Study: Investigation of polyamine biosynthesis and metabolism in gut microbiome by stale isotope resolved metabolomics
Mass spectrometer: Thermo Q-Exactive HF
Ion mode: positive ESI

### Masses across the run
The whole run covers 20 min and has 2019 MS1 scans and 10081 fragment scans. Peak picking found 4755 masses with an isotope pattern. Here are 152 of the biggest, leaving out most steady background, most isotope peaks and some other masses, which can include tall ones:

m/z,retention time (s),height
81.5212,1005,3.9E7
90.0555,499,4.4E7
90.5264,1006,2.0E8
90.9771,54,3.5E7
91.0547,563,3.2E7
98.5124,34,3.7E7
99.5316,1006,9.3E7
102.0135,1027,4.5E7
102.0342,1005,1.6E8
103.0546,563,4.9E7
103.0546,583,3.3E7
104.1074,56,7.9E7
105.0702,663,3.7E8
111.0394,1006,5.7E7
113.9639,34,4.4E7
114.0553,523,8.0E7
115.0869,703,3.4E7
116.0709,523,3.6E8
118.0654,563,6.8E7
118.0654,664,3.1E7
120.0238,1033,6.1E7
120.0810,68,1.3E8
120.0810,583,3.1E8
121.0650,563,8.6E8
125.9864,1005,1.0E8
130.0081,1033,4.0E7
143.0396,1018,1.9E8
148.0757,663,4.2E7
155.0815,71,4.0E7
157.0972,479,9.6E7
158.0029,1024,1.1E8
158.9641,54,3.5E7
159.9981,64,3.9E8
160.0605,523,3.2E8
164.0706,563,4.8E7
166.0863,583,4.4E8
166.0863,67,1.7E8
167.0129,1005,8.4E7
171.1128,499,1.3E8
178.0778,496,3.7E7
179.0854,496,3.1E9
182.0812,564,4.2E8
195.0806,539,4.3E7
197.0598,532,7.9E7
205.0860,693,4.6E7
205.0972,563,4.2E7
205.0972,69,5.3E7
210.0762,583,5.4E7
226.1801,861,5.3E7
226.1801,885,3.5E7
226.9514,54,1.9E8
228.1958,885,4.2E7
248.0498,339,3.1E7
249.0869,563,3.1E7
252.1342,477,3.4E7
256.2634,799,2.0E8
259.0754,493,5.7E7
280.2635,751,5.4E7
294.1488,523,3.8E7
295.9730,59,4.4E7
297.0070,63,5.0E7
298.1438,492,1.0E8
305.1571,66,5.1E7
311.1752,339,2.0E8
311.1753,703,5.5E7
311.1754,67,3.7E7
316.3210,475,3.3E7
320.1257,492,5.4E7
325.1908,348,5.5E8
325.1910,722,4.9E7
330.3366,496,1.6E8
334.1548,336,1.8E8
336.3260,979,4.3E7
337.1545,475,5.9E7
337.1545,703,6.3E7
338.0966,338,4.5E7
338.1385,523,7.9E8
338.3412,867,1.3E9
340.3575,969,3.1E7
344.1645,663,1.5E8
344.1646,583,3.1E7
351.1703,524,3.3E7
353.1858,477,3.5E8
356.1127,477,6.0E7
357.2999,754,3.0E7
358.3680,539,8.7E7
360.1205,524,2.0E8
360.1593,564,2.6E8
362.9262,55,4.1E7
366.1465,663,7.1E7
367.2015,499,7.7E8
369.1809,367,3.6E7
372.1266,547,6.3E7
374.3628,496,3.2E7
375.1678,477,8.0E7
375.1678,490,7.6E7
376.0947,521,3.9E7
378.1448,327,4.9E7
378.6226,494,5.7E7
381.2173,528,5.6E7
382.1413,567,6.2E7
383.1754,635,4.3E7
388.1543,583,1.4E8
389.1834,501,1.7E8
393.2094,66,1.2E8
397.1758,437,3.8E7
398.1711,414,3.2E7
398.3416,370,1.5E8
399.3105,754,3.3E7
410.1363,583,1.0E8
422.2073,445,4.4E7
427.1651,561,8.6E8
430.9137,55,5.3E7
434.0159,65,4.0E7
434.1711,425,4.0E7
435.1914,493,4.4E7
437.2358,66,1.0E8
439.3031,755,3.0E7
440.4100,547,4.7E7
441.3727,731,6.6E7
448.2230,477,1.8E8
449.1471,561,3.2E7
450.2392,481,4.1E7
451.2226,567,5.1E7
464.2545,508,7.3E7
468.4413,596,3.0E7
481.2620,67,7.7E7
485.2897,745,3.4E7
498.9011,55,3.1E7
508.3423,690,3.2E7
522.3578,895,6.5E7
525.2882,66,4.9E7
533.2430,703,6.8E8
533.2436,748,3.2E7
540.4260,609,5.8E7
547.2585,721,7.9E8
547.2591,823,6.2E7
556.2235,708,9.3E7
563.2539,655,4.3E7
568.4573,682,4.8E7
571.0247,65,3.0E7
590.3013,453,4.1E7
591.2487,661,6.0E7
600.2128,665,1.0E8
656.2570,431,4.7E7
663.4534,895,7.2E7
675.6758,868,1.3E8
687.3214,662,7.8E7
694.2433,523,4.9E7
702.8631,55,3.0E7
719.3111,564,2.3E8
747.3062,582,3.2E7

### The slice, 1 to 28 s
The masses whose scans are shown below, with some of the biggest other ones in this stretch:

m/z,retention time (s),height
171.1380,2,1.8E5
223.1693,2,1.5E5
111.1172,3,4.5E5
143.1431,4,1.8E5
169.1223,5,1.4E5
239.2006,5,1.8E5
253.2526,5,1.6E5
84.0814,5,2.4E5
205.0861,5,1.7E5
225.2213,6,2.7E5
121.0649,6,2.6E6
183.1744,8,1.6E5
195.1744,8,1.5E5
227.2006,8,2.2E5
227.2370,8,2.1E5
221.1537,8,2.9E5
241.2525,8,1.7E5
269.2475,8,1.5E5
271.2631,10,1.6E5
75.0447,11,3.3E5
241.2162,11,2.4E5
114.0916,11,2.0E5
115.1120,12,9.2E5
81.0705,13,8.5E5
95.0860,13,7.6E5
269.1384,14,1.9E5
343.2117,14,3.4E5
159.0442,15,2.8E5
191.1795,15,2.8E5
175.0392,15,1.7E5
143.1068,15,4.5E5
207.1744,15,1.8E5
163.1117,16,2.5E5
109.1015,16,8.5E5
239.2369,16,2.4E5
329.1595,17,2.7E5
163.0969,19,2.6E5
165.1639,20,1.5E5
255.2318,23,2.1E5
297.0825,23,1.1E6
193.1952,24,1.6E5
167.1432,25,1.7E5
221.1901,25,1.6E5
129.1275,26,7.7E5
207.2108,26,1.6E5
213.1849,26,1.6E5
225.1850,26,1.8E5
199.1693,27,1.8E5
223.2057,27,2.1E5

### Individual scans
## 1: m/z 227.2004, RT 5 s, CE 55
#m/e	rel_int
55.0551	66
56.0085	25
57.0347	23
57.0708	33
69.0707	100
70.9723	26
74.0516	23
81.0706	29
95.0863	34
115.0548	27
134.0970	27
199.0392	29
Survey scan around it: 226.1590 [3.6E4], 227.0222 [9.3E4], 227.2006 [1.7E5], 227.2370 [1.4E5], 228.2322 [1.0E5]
C14H27O2+; most likely C14H26O2 as [M+H]+. No structure assigned. (p = 0.93).
Peak assignments:
  55.0551: C4H7+
  57.0708: C4H9+
  69.0707: C5H9+
  81.0706: C6H9+
  95.0863: C7H11+

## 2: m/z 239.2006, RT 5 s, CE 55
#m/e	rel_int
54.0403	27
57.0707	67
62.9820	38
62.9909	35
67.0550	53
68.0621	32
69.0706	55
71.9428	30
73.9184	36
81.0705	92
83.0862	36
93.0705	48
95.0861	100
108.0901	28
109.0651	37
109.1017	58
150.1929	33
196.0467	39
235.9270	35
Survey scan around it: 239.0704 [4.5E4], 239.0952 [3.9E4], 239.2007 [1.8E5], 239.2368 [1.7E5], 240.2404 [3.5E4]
Ion formula C15H27O2+; adduct and structure open. (p = 0.98).
Peak assignments:
  57.0707: C4H9+
  67.0550: C5H7+
  69.0706: C5H9+
  81.0705: C6H9+
  83.0862: C6H11+
  93.0705: C7H9+
  95.0861: C7H11+
  109.0651: C7H9O+
  109.1017: C8H13+

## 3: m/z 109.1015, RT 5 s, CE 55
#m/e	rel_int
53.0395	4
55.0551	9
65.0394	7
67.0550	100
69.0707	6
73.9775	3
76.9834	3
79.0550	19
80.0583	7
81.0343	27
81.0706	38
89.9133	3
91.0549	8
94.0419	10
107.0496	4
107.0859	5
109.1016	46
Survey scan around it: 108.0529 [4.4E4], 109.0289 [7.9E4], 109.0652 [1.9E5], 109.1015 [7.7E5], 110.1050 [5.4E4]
Ion formula C8H13+; adduct and structure open. (p = 1.00).
Peak assignments:
  55.0551: C4H7+
  65.0394: C5H5+
  67.0550: C5H7+
  69.0707: C5H9+
  79.0550: C6H7+
  81.0706: C6H9+
  109.1016: C8H13+ (precursor)

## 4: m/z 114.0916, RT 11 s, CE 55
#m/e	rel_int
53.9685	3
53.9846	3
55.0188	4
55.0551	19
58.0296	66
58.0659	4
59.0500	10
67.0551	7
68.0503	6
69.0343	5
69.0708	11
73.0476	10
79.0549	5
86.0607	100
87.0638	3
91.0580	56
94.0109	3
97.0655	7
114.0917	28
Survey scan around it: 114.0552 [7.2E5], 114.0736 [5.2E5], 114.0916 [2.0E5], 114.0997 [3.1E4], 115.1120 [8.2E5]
C6H12NO+; most likely C6H11NO as [M+H]+. No structure assigned. (p = 0.87) The spectrum may be mixed.
Peak assignments:
  55.0551: C4H7+
  58.0296: C2H4NO+
  59.0500: C3H7O+
  67.0551: C5H7+
  68.0503: C4H6N+
  69.0343: C4H5O+
  69.0708: C5H9+
  79.0549: C6H7+
  86.0607: C4H8NO+
  97.0655: C6H9O+
  114.0917: C6H12NO+ (precursor)

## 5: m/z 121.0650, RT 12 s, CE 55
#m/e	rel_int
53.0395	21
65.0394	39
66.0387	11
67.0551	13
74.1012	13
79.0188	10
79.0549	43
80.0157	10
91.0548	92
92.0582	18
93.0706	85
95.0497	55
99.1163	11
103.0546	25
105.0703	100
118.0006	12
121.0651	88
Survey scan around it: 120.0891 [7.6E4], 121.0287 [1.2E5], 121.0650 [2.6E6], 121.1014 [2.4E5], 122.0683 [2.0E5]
Ion formula C8H9O+; adduct and structure open. (p = 0.98).
Peak assignments:
  53.0395: C4H5+
  65.0394: C5H5+
  67.0551: C5H7+
  79.0188: C5H3O+
  79.0549: C6H7+
  91.0548: C7H7+
  93.0706: C7H9+
  95.0497: C6H7O+
  103.0546: C8H7+
  121.0651: C8H9O+ (precursor)

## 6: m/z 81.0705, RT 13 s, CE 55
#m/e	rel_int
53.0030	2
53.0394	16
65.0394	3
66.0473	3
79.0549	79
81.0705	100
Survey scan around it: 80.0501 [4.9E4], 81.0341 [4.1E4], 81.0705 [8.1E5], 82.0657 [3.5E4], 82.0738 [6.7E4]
Mass differences fit C2H4 to 53.0394. Low-mass fragments fit 79.0549 C6H7+.

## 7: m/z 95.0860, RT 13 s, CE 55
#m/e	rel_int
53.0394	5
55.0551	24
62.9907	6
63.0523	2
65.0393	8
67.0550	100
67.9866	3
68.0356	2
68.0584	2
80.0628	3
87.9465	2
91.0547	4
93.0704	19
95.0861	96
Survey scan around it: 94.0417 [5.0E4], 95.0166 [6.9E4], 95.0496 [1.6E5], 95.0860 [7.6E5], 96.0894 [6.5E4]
Ion formula C7H11+; adduct and structure open. (p = 1.00).
Peak assignments:
  53.0394: C4H5+
  55.0551: C4H7+
  65.0393: C5H5+
  67.0550: C5H7+
  95.0861: C7H11+ (precursor)

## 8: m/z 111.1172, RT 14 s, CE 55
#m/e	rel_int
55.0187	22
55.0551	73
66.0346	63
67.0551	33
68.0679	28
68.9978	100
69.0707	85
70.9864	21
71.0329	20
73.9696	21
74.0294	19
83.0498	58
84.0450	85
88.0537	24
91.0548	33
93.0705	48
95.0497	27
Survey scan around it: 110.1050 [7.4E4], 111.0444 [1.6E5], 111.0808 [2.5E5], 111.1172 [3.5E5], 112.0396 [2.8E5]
Ion formula probably C8H15+. This ion alone may not settle the call. Much of the strong signal is not assigned to this ion. The spectrum may be mixed.

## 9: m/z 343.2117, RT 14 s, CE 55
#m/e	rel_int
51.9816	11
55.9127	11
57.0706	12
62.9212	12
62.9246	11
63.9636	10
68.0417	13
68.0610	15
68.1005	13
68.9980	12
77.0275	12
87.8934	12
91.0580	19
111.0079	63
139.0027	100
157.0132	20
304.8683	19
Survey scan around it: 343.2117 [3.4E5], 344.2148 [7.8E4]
Ion formula C18H31O6+; adduct and structure open. (p = 0.95). Likely class: Carboxylic acids and derivatives. A better scan would help confirm this.
Peak assignments:
  57.0706: C4H9+
  68.9980: C3HO2+
  111.0079: C5H3O3+
  157.0132: C6H5O5+

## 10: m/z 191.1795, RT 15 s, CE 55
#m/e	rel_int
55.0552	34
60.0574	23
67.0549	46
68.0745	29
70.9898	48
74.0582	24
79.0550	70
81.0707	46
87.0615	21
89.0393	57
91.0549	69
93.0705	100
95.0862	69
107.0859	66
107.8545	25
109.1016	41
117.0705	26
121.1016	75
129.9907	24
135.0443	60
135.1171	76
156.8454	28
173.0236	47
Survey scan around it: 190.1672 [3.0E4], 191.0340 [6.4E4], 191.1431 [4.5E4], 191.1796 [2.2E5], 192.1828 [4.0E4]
Ion formula C14H23+; adduct and structure open. (p = 1.00).
Peak assignments:
  55.0552: C4H7+
  67.0549: C5H7+
  79.0550: C6H7+
  81.0707: C6H9+
  91.0549: C7H7+
  93.0705: C7H9+
  95.0862: C7H11+
  107.0859: C8H11+
  109.1016: C8H13+
  121.1016: C9H13+
  135.1171: C10H15+

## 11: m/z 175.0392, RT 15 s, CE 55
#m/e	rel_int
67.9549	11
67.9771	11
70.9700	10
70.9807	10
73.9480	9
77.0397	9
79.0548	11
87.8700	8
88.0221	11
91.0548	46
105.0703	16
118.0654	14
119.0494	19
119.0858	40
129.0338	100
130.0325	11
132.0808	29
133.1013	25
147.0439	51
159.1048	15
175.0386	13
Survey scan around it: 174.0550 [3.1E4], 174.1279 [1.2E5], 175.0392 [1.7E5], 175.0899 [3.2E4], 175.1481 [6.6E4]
Ion formula C10H7O3+; adduct and structure open. The spectrum may be mixed.

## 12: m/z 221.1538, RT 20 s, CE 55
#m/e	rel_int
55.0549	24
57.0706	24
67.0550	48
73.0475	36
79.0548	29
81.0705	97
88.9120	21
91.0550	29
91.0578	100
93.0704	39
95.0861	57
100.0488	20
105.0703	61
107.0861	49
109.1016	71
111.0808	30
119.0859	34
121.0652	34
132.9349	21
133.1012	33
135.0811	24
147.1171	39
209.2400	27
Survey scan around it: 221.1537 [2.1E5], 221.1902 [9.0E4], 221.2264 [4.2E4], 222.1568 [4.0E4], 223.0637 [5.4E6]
Ion formula C14H21O2+; adduct and structure open. (p = 0.99).
Peak assignments:
  55.0549: C4H7+
  57.0706: C4H9+
  67.0550: C5H7+
  79.0548: C6H7+
  81.0705: C6H9+
  91.0550: C7H7+
  93.0704: C7H9+
  95.0861: C7H11+
  105.0703: C8H9+
  107.0861: C8H11+
  109.1016: C8H13+
  111.0808: C7H11O+
  119.0859: C9H11+
  121.0652: C8H9O+
  133.1012: C10H13+
  135.0811: C9H11O+
  147.1171: C11H15+

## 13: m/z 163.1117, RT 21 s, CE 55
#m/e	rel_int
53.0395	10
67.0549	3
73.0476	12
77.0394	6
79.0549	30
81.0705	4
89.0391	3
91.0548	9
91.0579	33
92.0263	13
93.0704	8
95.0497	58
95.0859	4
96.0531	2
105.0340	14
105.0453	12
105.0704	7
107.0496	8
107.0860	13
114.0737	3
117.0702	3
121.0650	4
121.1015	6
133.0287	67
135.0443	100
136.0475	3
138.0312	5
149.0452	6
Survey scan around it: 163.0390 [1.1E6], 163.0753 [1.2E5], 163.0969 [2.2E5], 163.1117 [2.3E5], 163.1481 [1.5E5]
Ion formula probably C11H15O+. This spectrum alone may not be enough to confirm it. The spectrum may be mixed.

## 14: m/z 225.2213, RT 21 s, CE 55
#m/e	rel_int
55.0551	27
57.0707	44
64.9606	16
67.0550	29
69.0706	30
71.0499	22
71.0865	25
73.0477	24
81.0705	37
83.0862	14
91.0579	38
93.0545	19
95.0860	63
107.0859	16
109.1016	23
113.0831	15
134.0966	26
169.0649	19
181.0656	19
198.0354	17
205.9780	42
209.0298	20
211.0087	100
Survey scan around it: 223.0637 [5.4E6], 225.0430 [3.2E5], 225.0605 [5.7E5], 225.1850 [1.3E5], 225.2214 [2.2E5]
C15H29O+; most likely C15H28O as [M+H]+. No structure assigned. The spectrum may be mixed.

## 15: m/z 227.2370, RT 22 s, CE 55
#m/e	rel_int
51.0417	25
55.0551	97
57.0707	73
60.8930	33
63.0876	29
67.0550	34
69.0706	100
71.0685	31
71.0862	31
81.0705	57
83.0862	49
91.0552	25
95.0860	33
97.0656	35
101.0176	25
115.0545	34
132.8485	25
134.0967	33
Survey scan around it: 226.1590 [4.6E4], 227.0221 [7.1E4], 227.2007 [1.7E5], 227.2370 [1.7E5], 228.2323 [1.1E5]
C15H31O+; most likely C15H30O as [M+H]+. No structure assigned. (p = 0.80) The spectrum may be mixed.
Peak assignments:
  55.0551: C4H7+
  57.0707: C4H9+
  67.0550: C5H7+
  69.0706: C5H9+
  71.0862: C5H11+
  81.0705: C6H9+
  83.0862: C6H11+
  95.0860: C7H11+

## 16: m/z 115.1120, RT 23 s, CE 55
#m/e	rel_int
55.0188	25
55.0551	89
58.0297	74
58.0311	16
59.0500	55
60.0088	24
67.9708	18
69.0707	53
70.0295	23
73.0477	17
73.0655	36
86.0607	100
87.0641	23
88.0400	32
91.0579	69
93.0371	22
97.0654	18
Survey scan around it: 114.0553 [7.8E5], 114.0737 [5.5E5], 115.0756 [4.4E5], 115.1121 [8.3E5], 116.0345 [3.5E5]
C7H15O+; most likely C7H14O as [M+H]+. No structure assigned. Much of the strong signal is not assigned to this ion.

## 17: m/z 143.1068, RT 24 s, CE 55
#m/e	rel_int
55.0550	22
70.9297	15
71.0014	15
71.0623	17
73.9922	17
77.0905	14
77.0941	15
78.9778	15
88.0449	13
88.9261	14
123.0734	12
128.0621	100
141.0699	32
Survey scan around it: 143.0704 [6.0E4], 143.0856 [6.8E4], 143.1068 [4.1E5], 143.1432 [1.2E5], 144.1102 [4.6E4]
Ion formula probably C8H15O2+. Much of the strong signal is not assigned to this ion.

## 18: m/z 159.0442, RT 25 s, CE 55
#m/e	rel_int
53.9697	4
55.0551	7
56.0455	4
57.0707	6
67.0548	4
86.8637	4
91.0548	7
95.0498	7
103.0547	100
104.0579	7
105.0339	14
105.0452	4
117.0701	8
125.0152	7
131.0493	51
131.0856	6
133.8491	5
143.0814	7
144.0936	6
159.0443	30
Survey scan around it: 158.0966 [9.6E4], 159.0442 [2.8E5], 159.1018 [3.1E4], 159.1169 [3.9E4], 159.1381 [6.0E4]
Ion formula C10H7O2+; adduct and structure open. (p = 1.00).
Peak assignments:
  103.0547: C8H7+
  105.0339: C7H5O+
  131.0493: C9H7O+
  159.0443: C10H7O2+ (precursor)

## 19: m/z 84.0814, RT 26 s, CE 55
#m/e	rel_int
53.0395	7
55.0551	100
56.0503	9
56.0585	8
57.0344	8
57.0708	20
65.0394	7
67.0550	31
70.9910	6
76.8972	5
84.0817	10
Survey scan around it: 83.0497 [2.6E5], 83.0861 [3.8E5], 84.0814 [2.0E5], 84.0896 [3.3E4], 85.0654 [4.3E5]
Ion formula C5H10N+; adduct and structure open. (p = 0.92).
Peak assignments:
  53.0395: C4H5+
  55.0551: C4H7+
  56.0503: C3H6N+
  57.0708: C4H9+
  67.0550: C5H7+
  84.0817: C5H10N+ (precursor)

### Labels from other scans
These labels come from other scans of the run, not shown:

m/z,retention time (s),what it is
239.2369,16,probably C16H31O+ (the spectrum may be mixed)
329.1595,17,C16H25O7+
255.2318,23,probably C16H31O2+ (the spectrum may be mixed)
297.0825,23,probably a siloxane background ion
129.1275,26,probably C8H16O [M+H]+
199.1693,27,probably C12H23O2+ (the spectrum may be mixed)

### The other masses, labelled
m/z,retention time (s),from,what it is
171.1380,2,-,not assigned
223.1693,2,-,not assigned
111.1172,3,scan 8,tentatively C8H15+ (the spectrum may be mixed)
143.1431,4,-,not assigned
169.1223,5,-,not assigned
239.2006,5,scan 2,C15H27O2+
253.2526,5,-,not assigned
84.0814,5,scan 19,C5H10N+
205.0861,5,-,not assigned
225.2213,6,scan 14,probably C15H28O [M+H]+ (the spectrum may be mixed)
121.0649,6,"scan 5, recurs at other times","C8H9O+ (perhaps background, or a peak's tail)"
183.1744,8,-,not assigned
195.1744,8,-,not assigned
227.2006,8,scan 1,probably C14H26O2 [M+H]+
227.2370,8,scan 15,probably C15H30O [M+H]+ (the spectrum may be mixed)
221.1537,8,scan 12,C14H21O2+
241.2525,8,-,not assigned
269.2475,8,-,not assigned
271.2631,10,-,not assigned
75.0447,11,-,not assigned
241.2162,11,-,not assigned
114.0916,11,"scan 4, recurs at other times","probably C6H11NO [M+H]+ (the spectrum may be mixed) (perhaps background, or a peak's tail)"
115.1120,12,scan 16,probably C7H14O [M+H]+ (the spectrum may be mixed)
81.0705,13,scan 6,not assigned
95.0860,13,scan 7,C7H11+
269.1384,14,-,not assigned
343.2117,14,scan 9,probably C18H31O6+
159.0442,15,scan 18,C10H7O2+
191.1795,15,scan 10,C14H23+
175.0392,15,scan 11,probably C10H7O3+ (the spectrum may be mixed)
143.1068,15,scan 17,tentatively C8H15O2+ (the spectrum may be mixed)
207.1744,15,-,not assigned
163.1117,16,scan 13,tentatively C11H15O+ (the spectrum may be mixed)
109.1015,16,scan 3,C8H13+
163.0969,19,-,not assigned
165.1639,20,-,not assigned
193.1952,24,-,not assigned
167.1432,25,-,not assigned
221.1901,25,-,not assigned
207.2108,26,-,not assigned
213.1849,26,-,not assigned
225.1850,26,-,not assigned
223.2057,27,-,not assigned